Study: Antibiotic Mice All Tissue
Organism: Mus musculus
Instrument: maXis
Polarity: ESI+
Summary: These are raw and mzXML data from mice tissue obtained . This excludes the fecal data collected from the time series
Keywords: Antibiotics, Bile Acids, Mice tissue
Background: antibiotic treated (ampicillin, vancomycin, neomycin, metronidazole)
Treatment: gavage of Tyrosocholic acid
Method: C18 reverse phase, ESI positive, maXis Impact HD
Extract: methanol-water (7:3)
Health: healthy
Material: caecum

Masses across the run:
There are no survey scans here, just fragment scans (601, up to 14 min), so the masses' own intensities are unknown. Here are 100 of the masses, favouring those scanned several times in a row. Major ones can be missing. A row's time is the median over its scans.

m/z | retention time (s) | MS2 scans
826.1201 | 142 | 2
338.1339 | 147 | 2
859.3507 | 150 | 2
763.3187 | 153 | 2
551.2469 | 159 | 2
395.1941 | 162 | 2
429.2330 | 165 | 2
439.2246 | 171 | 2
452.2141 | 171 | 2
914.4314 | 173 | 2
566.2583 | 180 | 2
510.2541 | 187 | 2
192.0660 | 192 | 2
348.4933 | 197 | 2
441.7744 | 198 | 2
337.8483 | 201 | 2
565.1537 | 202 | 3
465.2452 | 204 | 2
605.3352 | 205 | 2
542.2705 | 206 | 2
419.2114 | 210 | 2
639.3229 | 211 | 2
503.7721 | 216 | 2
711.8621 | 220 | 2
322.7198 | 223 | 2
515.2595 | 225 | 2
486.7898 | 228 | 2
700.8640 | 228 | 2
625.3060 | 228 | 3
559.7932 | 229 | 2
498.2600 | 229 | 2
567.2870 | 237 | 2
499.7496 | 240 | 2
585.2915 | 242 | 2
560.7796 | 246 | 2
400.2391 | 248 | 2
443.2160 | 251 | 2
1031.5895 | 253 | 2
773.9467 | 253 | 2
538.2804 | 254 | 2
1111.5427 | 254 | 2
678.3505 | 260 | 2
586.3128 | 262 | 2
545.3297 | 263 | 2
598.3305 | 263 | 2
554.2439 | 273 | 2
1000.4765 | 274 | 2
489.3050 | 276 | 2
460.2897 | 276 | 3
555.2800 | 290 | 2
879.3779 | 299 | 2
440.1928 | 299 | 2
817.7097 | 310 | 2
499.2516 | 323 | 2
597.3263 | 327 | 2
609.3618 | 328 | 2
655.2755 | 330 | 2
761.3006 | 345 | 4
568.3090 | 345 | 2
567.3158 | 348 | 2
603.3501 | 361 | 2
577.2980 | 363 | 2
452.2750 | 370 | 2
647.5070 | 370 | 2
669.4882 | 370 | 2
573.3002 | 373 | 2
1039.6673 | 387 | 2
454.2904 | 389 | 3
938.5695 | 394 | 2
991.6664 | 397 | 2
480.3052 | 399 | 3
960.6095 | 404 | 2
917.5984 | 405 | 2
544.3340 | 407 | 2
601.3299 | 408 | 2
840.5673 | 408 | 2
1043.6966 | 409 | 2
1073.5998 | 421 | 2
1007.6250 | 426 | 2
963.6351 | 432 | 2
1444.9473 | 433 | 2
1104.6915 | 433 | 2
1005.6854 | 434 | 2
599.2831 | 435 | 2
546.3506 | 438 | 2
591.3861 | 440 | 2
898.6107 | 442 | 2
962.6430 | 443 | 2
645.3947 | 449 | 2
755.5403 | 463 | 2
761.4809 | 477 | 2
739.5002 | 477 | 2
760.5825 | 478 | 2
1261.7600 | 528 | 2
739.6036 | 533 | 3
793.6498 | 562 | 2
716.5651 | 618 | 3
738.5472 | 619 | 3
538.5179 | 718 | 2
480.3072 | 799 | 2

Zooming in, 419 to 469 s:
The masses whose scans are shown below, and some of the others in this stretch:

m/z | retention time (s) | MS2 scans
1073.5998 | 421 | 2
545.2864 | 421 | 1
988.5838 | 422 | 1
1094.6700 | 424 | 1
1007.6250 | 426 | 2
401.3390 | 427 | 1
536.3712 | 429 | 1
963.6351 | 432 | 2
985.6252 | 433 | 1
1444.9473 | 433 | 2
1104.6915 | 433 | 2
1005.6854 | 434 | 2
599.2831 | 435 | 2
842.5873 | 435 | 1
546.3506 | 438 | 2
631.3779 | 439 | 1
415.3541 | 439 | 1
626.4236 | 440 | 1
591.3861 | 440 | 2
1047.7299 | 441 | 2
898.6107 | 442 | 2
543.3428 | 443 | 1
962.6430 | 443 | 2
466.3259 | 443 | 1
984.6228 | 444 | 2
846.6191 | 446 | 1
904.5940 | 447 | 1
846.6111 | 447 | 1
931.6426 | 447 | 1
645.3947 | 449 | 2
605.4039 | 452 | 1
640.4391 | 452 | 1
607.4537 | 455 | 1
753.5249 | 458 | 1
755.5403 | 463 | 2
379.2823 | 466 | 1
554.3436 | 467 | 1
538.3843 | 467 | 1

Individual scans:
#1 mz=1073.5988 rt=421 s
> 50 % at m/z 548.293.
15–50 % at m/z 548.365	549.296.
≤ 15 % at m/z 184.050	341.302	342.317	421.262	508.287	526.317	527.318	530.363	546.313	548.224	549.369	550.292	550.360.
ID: Best ion formula, uncertain: C48H96N2NaO18P2+. A better scan would help confirm this. Some main peaks are unassigned, so the spectrum may be mixed.

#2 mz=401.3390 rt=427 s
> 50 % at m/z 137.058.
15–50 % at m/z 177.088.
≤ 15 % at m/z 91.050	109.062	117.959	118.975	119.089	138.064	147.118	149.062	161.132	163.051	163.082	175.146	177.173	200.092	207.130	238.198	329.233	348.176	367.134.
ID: Best ion formula, uncertain: C27H45O2+. Estimated probability 0.63.
Peak assignments:
  m/z 137.058 C8H9O2+
  m/z 147.118 C11H15+
  m/z 161.132 C12H17+
Chance of each structure for C27H44O2 [M+H]+:
  CC(=CCCC(C)CCCC1(C)CCc2cc(O)cc(C)c2O1)CCCC(C)C 0.13
  CC(=CCCC1(C)CCc2cc(O)cc(C)c2O1)CCCC(C)CCCC(C)C 0.11
  CC(C)=CCCC(C)CCCC(C)CCCC1(C)CCc2cc(O)cc(C)c2O1 0.04
  Cc1cc(O)cc2c1OC(C)(C=CCC(C)CCCC(C)CCCC(C)C)CC2 0.03
  something else 0.69

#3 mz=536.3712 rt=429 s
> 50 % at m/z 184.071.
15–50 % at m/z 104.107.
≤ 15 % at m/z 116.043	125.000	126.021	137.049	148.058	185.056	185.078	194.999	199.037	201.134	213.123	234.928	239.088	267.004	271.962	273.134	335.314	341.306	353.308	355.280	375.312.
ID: Fragments are those of a lysophosphatidylcholine. Mass fits LPC 19:1, C27H54NO7P, as [M+H]+.
Peak assignments:
  m/z 104.107 C5H14NO+
  m/z 125.000 C2H6O4P+
  m/z 185.056 C5H14O5P+

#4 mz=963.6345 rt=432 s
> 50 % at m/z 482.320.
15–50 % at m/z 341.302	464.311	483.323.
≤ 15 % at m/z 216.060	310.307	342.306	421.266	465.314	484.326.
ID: Ion formula C46H97N2O14P2+; adduct and structure open. Estimated probability 0.95. Likely class: Glycerophospholipids.
Peak assignments:
  m/z 341.302 C21H41O3+

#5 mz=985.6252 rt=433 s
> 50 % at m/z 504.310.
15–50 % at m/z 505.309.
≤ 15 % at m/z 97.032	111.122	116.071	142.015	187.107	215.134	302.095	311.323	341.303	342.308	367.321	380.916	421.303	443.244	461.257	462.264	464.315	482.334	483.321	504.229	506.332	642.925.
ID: Best ion formula, uncertain: C46H96N2NaO14P2+. Estimated probability 0.78.

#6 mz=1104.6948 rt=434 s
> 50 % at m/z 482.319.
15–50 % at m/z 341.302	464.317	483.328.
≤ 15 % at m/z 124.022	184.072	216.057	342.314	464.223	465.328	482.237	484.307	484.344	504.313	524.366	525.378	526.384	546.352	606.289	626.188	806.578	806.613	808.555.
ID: Tentatively the lipid LPC 20:4 (C28H50NO7P, [2M+NH4]+). This ion alone may not settle the call. Estimated probability 0.68.
Peak assignments:
  m/z 341.302 C21H41O3+
  m/z 342.314 C24H40N+
  m/z 626.188 C23H38N3O13P2+

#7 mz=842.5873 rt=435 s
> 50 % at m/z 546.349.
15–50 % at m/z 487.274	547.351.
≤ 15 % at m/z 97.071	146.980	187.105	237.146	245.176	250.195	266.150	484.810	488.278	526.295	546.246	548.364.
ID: Best ion formula, uncertain: C46H85NO10P+. A better scan would help confirm this. Estimated probability 0.76.

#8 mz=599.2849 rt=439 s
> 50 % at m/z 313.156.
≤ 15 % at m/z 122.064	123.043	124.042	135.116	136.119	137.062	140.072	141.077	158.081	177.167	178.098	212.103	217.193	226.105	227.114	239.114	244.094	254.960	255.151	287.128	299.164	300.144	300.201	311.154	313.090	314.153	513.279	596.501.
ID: Likely formula C34H38N4O6 ([M+H]+, ion C34H39N4O6+). Estimated probability 0.84. Likely class: Tetrapyrroles and derivatives. A better scan would help confirm this.
Peak assignments:
  m/z 123.043 C7H7O2+
  m/z 135.116 C10H15+
  m/z 158.081 C7H12NO3+
  m/z 178.098 C9H12N3O+
  m/z 212.103 C9H14N3O3+
  m/z 227.114 C9H15N4O3+
  m/z 239.114 C10H15N4O3+
  m/z 299.164 C19H23O3+
  m/z 300.144 C14H22NO6+
  m/z 311.154 C22H19N2+
  m/z 313.090 C15H13N4O4+
  m/z 314.153 C22H20NO+
Chance of each structure for C34H38N4O6 [M+H]+:
  C=CC1=C(C)C(=Cc2[nH]c(Cc3[nH]c(C=C4NC(=O)C(C)=C4C=C)c(C)c3CCC(=O)O)c(CCC(=O)OC)c2C)NC1=O 0.14
  C=CC1=C(C)C(=O)NC1=Cc1[nH]c(C(C)c2[nH]c(C=C3NC(=O)C(C)=C3C=C)c(C)c2CCC(=O)O)c(CCC(=O)O)c1C 0.08
  C=CC1=C(C)C(=Cc2[nH]c(Cc3[nH]c(C=C4NC(=O)C(C)=C4C=C)c(C)c3CCC(=O)OC)c(CCC(=O)O)c2C)NC1=O 0.06
  C=CC1=C(C)C(=O)NC1=Cc1[nH]c(Cc2[nH]c(C=C3NC(=O)C(C)=C3C=C)c(C)c2CCC(=O)OC)c(CCC(=O)O)c1C 0.04
  something else 0.68

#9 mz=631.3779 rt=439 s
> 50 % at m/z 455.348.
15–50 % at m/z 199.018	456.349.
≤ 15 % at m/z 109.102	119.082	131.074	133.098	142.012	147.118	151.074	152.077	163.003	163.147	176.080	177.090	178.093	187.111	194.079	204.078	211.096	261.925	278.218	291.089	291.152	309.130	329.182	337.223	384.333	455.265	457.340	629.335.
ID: Likely formula C34H56O9 ([M+Na]+, ion C34H56NaO9+). A better scan would help confirm this. Estimated probability 0.79.
Peak assignments:
  m/z 109.102 C8H13+
  m/z 151.074 C9H11O2+
  m/z 163.147 C12H19+
  m/z 177.090 C11H13O2+
  m/z 187.111 C13H15O+
  m/z 211.096 C11H15O4+
  m/z 337.223 C16H33O7+
  m/z 455.265 C24H39O8+
  m/z 455.348 C28H48NaO3+

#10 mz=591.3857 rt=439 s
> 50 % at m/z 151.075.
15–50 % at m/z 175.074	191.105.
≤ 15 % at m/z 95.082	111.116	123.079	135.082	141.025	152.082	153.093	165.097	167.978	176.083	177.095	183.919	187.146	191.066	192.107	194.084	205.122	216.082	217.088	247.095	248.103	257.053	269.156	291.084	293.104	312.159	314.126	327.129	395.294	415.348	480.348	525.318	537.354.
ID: Ion formula C34H55O8+; adduct and structure open. Estimated probability 0.95. Likely class: Prenol lipids.
Peak assignments:
  m/z 111.116 C8H15+
  m/z 151.075 C9H11O2+
  m/z 175.074 C11H11O2+
  m/z 191.105 C12H15O2+
  m/z 205.122 C13H17O2+
  m/z 247.095 C14H15O4+
  m/z 291.084 C15H15O6+

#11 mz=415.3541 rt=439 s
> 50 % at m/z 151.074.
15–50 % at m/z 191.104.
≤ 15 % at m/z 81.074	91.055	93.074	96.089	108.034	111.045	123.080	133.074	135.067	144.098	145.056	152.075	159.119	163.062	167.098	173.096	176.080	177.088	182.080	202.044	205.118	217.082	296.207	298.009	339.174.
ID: Ranked ion formulas (unconfirmed): C28H47O2+, score 0.28. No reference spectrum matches.

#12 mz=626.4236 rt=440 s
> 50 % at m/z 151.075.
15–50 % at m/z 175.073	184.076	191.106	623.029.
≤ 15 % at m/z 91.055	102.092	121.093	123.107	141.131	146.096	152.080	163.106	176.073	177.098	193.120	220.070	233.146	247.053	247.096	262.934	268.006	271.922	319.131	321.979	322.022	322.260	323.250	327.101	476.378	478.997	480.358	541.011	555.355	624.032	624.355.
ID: Comes out with scan 9, and together they fit one molecule, C34H56O9, as [M+Na]+ there and [M+NH4]+ here. That would make the ion C34H60NO9+.
Peak assignments:
  m/z 91.055 C7H7+
  m/z 151.075 C9H11O2+
  m/z 184.076 C12H10NO+
  m/z 191.106 C12H15O2+
  m/z 247.096 C14H15O4+
  m/z 319.131 C21H19O3+
  m/z 322.260 C16H36NO5+
  m/z 480.358 C32H48O3+•

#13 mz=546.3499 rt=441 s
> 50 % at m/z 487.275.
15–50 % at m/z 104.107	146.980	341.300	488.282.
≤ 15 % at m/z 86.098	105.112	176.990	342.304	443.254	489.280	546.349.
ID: [M+Na]+ of LPC 18:0, C26H54NO7P; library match, given at the level the spectrum supports. Class: lysophosphatidylcholine.
Peak assignments:
  m/z 104.107 C5H14NO+
  m/z 146.980 C2H5NaO4P+
  m/z 487.275 C23H45NaO7P+ loss of C3H9N
  m/z 546.349 C26H54NNaO7P+ (precursor)

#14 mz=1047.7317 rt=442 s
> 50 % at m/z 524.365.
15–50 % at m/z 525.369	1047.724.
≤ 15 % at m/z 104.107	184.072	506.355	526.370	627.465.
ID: Appears at about the same time as scan 13, and the two masses fit one molecule, C26H54NO7P, as [M+Na]+ there and [2M+H]+ here. The ion is then C52H109N2O14P2+.

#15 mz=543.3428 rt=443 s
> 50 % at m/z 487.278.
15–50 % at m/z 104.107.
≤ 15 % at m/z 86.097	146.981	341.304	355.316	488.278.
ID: Neutral losses: C4H8 to 487.278. Fragments with one fitting formula: 104.107 C5H14NO+. Often a marker: 104.107 (choline); isomers are possible. No confident formula. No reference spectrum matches.

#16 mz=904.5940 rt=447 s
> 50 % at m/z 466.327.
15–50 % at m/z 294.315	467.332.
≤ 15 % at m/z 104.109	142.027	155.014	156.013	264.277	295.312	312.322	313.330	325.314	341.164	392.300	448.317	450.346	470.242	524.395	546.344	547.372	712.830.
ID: Best ion formula, uncertain: C47H87NO13P+. This ion alone may not settle the call. Estimated probability 0.58.
Peak assignments:
  m/z 294.315 C20H40N+
  m/z 392.300 C20H42NO6+
  m/z 547.372 C29H56O7P+

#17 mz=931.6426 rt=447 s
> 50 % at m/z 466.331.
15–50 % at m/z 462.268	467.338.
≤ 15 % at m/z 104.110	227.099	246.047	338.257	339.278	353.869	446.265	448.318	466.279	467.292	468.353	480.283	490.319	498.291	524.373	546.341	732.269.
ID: Best ion formula, uncertain: C53H92N2O9P+. A better scan would help confirm this. Estimated probability 0.71.

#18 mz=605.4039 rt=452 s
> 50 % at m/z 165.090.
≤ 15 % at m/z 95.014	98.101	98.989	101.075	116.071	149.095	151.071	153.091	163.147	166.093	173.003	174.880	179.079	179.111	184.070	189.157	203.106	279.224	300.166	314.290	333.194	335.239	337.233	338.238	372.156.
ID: Likely formula C35H56O8 ([M+H]+, ion C35H57O8+). Estimated probability 0.74. Likely class: Prenol lipids.
Peak assignments:
  m/z 149.095 C10H13O+
  m/z 165.090 C10H13O2+

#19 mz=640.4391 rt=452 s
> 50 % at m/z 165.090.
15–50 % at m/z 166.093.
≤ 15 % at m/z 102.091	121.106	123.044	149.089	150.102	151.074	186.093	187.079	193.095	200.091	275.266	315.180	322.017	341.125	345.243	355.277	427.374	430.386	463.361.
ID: Best ion formula, uncertain: C35H62NO9+. This ion alone may not settle the call. Estimated probability 0.71.
Peak assignments:
  m/z 123.044 C7H7O2+
  m/z 151.074 C9H11O2+
  m/z 165.090 C10H13O2+
  m/z 200.091 C9H14NO4+
  m/z 315.180 C16H27O6+
  m/z 345.243 C22H33O3+
  m/z 427.374 C26H51O4+
  m/z 430.386 C25H52NO4+
  m/z 463.361 C25H51O7+

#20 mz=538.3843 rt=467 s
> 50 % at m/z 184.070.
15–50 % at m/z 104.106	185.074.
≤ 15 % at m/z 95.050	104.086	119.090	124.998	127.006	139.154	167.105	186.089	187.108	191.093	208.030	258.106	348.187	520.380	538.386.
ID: Ion formula C27H57NO7P+; adduct and structure open. A better scan would help confirm this.

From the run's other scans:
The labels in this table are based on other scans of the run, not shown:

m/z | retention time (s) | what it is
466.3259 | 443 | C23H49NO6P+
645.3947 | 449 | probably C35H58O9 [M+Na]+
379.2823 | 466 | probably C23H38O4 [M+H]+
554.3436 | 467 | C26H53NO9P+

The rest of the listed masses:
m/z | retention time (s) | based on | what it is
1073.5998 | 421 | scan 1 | tentatively C48H96N2NaO18P2+ (the spectrum may be mixed)
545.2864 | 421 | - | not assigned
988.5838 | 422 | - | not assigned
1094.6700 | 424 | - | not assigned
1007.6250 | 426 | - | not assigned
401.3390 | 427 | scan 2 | tentatively C27H45O2+
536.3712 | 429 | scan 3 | LPC 19:1, C27H54NO7P [M+H]+
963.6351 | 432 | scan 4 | C46H97N2O14P2+
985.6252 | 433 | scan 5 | tentatively C46H96N2NaO14P2+
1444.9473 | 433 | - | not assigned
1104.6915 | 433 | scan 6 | tentatively LPC 20:4, C28H50NO7P [2M+NH4]+
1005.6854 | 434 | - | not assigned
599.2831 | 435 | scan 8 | probably C34H38N4O6 [M+H]+
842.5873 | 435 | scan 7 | tentatively C46H85NO10P+
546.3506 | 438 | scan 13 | putatively LPC 18:0, C26H54NO7P [M+Na]+
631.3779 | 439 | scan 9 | probably C34H56O9 [M+Na]+
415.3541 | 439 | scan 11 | not assigned
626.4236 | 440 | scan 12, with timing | probably [M+NH4]+ of the molecule that gives 631.3779 (C34H56O9)
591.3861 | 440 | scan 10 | C34H55O8+
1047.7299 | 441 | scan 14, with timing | probably [2M+H]+ of the molecule that gives 546.3506 (putatively LPC 18:0)
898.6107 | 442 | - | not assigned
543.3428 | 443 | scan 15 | not assigned
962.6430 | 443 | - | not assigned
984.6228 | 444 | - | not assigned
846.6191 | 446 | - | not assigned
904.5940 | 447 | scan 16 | tentatively C47H87NO13P+
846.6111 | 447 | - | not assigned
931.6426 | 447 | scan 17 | tentatively C53H92N2O9P+
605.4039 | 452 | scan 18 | probably C35H56O8 [M+H]+
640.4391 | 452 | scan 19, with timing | probably [M+NH4]+ of the molecule that gives 645.3947 (C35H58O9)
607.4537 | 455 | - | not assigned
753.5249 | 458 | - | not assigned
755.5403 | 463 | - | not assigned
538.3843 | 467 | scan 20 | probably C27H57NO7P+

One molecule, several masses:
- At 438 s, 2 masses probably come from one molecule, putatively LPC 18:0 (C26H54NO7P): 546.3506 [M+Na]+ and 1047.7299 [2M+H]+.
- At 439 s, 2 masses probably come from one molecule, C34H56O9: 631.3779 [M+Na]+ and 626.4236 [M+NH4]+.
- At 449 s, 2 masses probably come from one molecule, C35H58O9: 645.3947 [M+Na]+ and 640.4391 [M+NH4]+.